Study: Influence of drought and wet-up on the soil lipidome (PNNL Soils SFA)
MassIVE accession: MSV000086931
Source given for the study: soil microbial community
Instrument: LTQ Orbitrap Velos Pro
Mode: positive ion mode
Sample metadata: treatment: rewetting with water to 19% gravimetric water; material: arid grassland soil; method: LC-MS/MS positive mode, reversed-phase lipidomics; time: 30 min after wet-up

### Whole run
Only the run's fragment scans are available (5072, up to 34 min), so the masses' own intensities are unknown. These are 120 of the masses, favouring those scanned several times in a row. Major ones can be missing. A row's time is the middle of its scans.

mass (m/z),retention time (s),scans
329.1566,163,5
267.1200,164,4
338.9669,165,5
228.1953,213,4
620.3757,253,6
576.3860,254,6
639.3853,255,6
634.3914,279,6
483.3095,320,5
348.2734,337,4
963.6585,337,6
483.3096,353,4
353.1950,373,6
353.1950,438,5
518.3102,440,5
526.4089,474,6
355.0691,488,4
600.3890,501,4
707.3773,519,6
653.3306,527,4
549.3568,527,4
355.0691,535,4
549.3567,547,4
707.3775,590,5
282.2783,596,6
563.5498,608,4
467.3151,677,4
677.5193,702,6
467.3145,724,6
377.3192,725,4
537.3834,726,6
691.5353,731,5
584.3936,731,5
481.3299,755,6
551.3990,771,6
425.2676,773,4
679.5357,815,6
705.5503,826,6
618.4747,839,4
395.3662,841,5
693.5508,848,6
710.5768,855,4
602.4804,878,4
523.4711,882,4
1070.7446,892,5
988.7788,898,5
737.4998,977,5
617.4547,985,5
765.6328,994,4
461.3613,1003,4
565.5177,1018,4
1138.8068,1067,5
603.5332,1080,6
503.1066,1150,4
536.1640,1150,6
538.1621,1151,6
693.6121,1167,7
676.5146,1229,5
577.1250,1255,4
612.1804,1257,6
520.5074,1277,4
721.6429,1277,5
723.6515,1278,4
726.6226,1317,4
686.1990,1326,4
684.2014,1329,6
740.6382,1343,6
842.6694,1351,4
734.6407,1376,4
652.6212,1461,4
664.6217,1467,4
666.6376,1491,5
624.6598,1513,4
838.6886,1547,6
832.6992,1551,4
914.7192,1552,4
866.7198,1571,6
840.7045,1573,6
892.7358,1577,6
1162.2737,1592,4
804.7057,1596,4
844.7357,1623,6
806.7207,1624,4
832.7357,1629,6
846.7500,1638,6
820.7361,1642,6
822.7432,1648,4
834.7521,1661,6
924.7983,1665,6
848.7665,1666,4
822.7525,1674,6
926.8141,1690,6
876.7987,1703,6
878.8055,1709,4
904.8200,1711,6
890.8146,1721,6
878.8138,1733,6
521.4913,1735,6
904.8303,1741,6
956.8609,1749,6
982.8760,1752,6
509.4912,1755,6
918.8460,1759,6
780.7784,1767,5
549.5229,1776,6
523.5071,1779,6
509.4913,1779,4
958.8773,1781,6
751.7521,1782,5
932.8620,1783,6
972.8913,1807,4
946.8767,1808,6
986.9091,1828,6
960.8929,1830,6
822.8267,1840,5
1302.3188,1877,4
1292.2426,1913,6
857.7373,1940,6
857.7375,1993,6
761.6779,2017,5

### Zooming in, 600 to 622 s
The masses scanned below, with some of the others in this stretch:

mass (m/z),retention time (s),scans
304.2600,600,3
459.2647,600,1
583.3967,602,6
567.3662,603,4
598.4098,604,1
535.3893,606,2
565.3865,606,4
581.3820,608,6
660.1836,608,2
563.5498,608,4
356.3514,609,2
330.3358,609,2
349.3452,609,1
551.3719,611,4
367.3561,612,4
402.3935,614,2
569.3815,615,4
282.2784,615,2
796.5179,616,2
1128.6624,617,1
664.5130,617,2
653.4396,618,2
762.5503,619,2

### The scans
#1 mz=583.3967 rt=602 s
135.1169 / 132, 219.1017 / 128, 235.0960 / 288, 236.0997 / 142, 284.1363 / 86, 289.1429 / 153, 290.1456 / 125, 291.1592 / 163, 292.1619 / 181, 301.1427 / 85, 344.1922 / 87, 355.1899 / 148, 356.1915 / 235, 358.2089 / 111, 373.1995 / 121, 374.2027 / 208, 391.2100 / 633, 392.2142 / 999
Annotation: Ion C36H55O6+, likely [M+H]+ of C36H54O6; structure open. Much of the strong signal is not assigned to this ion.

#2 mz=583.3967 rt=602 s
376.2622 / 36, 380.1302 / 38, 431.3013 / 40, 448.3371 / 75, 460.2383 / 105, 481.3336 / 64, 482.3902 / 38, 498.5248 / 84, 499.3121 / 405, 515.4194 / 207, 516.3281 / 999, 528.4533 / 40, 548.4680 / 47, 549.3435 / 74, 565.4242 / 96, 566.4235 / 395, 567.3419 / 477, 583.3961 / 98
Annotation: The ion is C36H55O6+. This scan alone may not settle the call. Much of the strong signal is not assigned to this ion.

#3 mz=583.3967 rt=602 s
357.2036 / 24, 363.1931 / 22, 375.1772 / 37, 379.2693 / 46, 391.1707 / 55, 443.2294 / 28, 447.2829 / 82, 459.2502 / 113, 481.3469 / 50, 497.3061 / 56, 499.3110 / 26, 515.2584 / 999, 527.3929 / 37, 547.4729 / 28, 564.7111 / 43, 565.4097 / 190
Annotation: The ion is C36H55O6+. This scan alone may not settle the call. Much of the strong signal is not assigned to this ion.

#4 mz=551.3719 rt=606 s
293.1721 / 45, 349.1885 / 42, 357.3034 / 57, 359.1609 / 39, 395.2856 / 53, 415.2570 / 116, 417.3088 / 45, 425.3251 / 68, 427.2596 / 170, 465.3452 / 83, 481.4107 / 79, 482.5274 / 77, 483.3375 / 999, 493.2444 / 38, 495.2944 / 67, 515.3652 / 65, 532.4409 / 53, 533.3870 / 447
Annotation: Tentative composition C35H51O5+. This scan alone may not settle the call. Much of the strong signal is not assigned to this ion.

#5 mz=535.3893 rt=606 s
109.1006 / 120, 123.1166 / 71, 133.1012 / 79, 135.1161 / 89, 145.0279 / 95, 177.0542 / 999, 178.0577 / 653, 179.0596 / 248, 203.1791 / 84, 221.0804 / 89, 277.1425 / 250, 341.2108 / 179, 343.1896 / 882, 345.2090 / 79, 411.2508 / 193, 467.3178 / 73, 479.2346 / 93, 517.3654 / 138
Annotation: By mass alone: 135.1161 C10H15+, 133.1012 C10H13+, 123.1166 C9H15+, 109.1006 C8H13+. Formula: undetermined. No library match.

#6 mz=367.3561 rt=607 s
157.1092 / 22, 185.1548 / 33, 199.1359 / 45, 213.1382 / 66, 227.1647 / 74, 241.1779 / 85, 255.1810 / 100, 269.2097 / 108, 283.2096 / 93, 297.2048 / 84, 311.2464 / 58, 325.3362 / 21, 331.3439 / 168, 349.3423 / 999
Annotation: Tentative composition C24H47O2+.

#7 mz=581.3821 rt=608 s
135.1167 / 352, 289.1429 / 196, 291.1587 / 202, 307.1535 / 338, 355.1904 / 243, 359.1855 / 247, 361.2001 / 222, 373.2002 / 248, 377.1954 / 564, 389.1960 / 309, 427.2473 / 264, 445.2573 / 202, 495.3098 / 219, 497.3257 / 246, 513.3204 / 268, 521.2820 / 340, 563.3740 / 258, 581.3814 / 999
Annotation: Losses from the precursor: C5H8 to 513.3204. Tentative composition C36H53O6+.

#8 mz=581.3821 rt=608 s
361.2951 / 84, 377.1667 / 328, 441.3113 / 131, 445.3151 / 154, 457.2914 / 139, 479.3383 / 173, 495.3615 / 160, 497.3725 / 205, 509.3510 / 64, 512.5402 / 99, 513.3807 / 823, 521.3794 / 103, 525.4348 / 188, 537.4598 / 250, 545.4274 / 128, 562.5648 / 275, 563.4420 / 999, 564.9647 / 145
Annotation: Tentative composition C36H53O6+. This scan alone may not settle the call. Much of the strong signal is not assigned to this ion.

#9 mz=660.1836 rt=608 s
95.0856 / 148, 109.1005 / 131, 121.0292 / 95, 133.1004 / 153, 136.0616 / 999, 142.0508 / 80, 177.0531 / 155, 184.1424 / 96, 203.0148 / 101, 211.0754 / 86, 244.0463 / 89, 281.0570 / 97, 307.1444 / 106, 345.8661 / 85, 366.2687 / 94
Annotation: By mass alone: 133.1004 C10H13+, 109.1005 C8H13+, 95.0856 C7H11+. Formula: undetermined. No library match.

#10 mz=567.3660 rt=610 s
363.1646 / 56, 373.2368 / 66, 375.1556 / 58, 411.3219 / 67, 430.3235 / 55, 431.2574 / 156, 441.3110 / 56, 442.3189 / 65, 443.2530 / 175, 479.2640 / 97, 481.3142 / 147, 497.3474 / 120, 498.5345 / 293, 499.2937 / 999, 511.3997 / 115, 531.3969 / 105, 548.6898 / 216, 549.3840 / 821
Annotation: Tentative composition C35H51O6+. This scan alone may not settle the call. Much of the strong signal is not assigned to this ion.

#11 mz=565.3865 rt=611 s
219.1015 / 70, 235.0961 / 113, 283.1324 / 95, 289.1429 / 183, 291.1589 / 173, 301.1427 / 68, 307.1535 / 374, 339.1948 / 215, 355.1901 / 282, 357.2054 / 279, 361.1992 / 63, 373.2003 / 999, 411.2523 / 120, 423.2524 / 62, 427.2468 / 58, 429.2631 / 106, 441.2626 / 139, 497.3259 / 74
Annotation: Tentative composition C36H53O5+.

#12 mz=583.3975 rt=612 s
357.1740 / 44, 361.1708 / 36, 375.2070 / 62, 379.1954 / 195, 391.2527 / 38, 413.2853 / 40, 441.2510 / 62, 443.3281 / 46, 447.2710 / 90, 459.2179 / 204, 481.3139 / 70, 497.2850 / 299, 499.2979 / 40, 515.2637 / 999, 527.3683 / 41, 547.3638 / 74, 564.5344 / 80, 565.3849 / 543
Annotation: The ion is C36H55O6+. This scan alone may not settle the call. Much of the strong signal is not assigned to this ion.

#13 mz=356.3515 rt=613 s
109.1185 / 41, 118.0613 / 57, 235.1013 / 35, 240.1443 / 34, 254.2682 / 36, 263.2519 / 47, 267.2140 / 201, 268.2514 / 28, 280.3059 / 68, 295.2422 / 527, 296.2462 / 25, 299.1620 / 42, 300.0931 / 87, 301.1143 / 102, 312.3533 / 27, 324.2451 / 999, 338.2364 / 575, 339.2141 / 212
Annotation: Tentative composition C22H46NO2+. Much of the strong signal is not assigned to this ion.

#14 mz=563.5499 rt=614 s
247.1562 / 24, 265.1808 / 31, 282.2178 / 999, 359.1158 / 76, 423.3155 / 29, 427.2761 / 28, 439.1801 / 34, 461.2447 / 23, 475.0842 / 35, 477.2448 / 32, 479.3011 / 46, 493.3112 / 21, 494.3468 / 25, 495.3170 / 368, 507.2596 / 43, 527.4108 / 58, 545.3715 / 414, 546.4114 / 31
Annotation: Tentative composition C36H71N2O2+. This scan alone may not settle the call. Much of the strong signal is not assigned to this ion.

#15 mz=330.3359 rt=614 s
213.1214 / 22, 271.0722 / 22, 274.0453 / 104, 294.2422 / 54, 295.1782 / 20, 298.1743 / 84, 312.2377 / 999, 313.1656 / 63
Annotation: Tentative composition C20H44NO2+. Much of the strong signal is not assigned to this ion.

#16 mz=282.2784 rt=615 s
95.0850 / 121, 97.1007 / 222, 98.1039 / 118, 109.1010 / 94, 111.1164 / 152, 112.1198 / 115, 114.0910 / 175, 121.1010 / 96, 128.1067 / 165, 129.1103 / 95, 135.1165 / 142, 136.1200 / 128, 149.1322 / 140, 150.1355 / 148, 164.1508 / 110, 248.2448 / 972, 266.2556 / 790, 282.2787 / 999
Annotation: The ion is C18H36NO+.

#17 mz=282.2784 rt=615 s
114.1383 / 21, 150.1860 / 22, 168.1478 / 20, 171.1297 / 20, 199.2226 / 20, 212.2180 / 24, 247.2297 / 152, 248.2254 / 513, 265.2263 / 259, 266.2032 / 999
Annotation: Tentative composition C18H36NO+. Much of the strong signal is not assigned to this ion.

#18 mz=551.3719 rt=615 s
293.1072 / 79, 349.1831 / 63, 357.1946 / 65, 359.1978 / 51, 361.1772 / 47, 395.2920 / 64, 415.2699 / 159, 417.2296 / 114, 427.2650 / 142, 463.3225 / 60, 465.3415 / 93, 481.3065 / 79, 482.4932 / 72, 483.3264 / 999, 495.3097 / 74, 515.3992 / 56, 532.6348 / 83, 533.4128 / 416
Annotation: Tentative composition C35H51O5+. This scan alone may not settle the call.

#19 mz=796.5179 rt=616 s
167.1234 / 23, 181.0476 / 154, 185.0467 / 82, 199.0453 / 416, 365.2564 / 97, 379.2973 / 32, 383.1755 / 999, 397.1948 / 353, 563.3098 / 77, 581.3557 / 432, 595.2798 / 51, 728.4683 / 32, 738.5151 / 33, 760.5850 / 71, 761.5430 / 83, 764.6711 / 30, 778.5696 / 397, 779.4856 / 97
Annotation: The ion is C43H74NO12+. This scan alone may not settle the call.

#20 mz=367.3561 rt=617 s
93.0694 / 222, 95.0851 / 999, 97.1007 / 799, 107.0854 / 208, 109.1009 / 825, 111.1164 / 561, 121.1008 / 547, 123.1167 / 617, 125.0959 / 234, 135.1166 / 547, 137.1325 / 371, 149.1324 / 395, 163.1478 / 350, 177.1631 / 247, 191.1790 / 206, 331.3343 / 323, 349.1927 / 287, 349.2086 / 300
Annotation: Losses from the precursor: 2 H2O to 331.3343. A weak lead: FA 24:1, C24H46O2, [M+H]+.

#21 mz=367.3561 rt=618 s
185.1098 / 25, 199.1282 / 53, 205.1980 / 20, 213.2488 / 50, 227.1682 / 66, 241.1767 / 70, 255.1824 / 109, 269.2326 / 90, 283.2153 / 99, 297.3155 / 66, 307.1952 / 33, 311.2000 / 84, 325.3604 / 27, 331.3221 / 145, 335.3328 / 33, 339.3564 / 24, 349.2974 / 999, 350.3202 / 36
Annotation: Tentative composition C24H47O2+. Much of the strong signal is not assigned to this ion.

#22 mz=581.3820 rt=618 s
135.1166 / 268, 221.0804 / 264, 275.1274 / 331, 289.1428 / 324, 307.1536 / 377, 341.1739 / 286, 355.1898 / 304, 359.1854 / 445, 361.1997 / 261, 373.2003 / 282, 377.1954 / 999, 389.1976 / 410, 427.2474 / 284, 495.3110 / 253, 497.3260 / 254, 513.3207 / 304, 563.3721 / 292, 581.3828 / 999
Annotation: Losses from the precursor: H2O to 563.3721, C5H8 to 513.3207. Tentative composition C36H53O6+.

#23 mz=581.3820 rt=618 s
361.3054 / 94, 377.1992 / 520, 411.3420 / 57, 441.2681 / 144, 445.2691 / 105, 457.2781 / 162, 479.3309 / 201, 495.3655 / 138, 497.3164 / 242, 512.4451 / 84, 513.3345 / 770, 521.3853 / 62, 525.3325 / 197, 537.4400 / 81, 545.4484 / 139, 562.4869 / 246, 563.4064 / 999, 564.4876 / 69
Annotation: Tentative composition C36H53O6+. This scan alone may not settle the call.

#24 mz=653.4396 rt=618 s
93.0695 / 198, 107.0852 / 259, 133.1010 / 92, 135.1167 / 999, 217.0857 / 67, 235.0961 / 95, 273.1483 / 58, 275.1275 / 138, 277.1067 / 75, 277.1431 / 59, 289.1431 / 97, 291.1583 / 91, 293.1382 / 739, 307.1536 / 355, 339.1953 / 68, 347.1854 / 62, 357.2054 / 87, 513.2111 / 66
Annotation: By mass alone: 135.1167 C10H15+, 133.1010 C10H13+, 107.0852 C8H11+, 93.0695 C7H9+. Formula candidates: C40H61O7+, score 0.67. Top candidate: [M+H]+ of C40H60O7. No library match.

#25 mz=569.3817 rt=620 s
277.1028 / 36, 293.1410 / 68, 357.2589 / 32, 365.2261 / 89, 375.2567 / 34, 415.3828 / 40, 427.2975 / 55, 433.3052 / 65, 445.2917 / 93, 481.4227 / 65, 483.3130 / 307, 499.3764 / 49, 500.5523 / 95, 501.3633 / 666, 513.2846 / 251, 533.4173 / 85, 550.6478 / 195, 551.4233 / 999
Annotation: The ion is C35H53O6+. This scan alone may not settle the call. Much of the strong signal is not assigned to this ion.

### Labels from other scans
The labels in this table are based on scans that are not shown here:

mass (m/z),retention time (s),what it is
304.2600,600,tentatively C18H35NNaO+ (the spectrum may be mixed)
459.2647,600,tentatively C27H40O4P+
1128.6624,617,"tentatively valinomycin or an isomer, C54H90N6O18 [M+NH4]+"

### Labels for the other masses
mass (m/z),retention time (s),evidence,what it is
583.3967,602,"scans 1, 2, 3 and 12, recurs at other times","probably C36H54O6 [M+H]+ (the spectrum may be mixed) (perhaps background, or a peak's tail)"
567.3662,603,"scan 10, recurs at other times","tentatively C35H51O6+ (the spectrum may be mixed) (perhaps background, or a peak's tail)"
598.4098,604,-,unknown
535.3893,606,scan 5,unknown
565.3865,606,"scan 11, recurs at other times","tentatively C36H53O5+ (perhaps background, or a peak's tail)"
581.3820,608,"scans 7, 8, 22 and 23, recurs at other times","tentatively C36H53O6+ (perhaps background, or a peak's tail)"
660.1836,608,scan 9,unknown
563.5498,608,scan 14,tentatively C36H71N2O2+ (the spectrum may be mixed)
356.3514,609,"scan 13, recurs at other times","tentatively C22H46NO2+ (the spectrum may be mixed) (perhaps background, or a peak's tail)"
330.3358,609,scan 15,tentatively C20H44NO2+ (the spectrum may be mixed)
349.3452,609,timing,probably [M+H-H2O]+ of the molecule that gives 367.3561 (tentatively FA 24:1)
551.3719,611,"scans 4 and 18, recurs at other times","tentatively C35H51O5+ (the spectrum may be mixed) (perhaps background, or a peak's tail)"
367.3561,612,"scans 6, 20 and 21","tentatively FA 24:1, C24H46O2 [M+H]+"
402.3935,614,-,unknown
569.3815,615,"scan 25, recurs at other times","probably C35H53O6+ (the spectrum may be mixed) (perhaps background, or a peak's tail)"
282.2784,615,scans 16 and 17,probably C18H36NO+
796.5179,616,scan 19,probably C43H74NO12+
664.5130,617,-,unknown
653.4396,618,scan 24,unknown
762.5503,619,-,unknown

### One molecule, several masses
- At 612 s, 2 masses probably come from one molecule, tentatively FA 24:1 (C24H46O2): 367.3561 [M+H]+ and 349.3452 [M+H-H2O]+.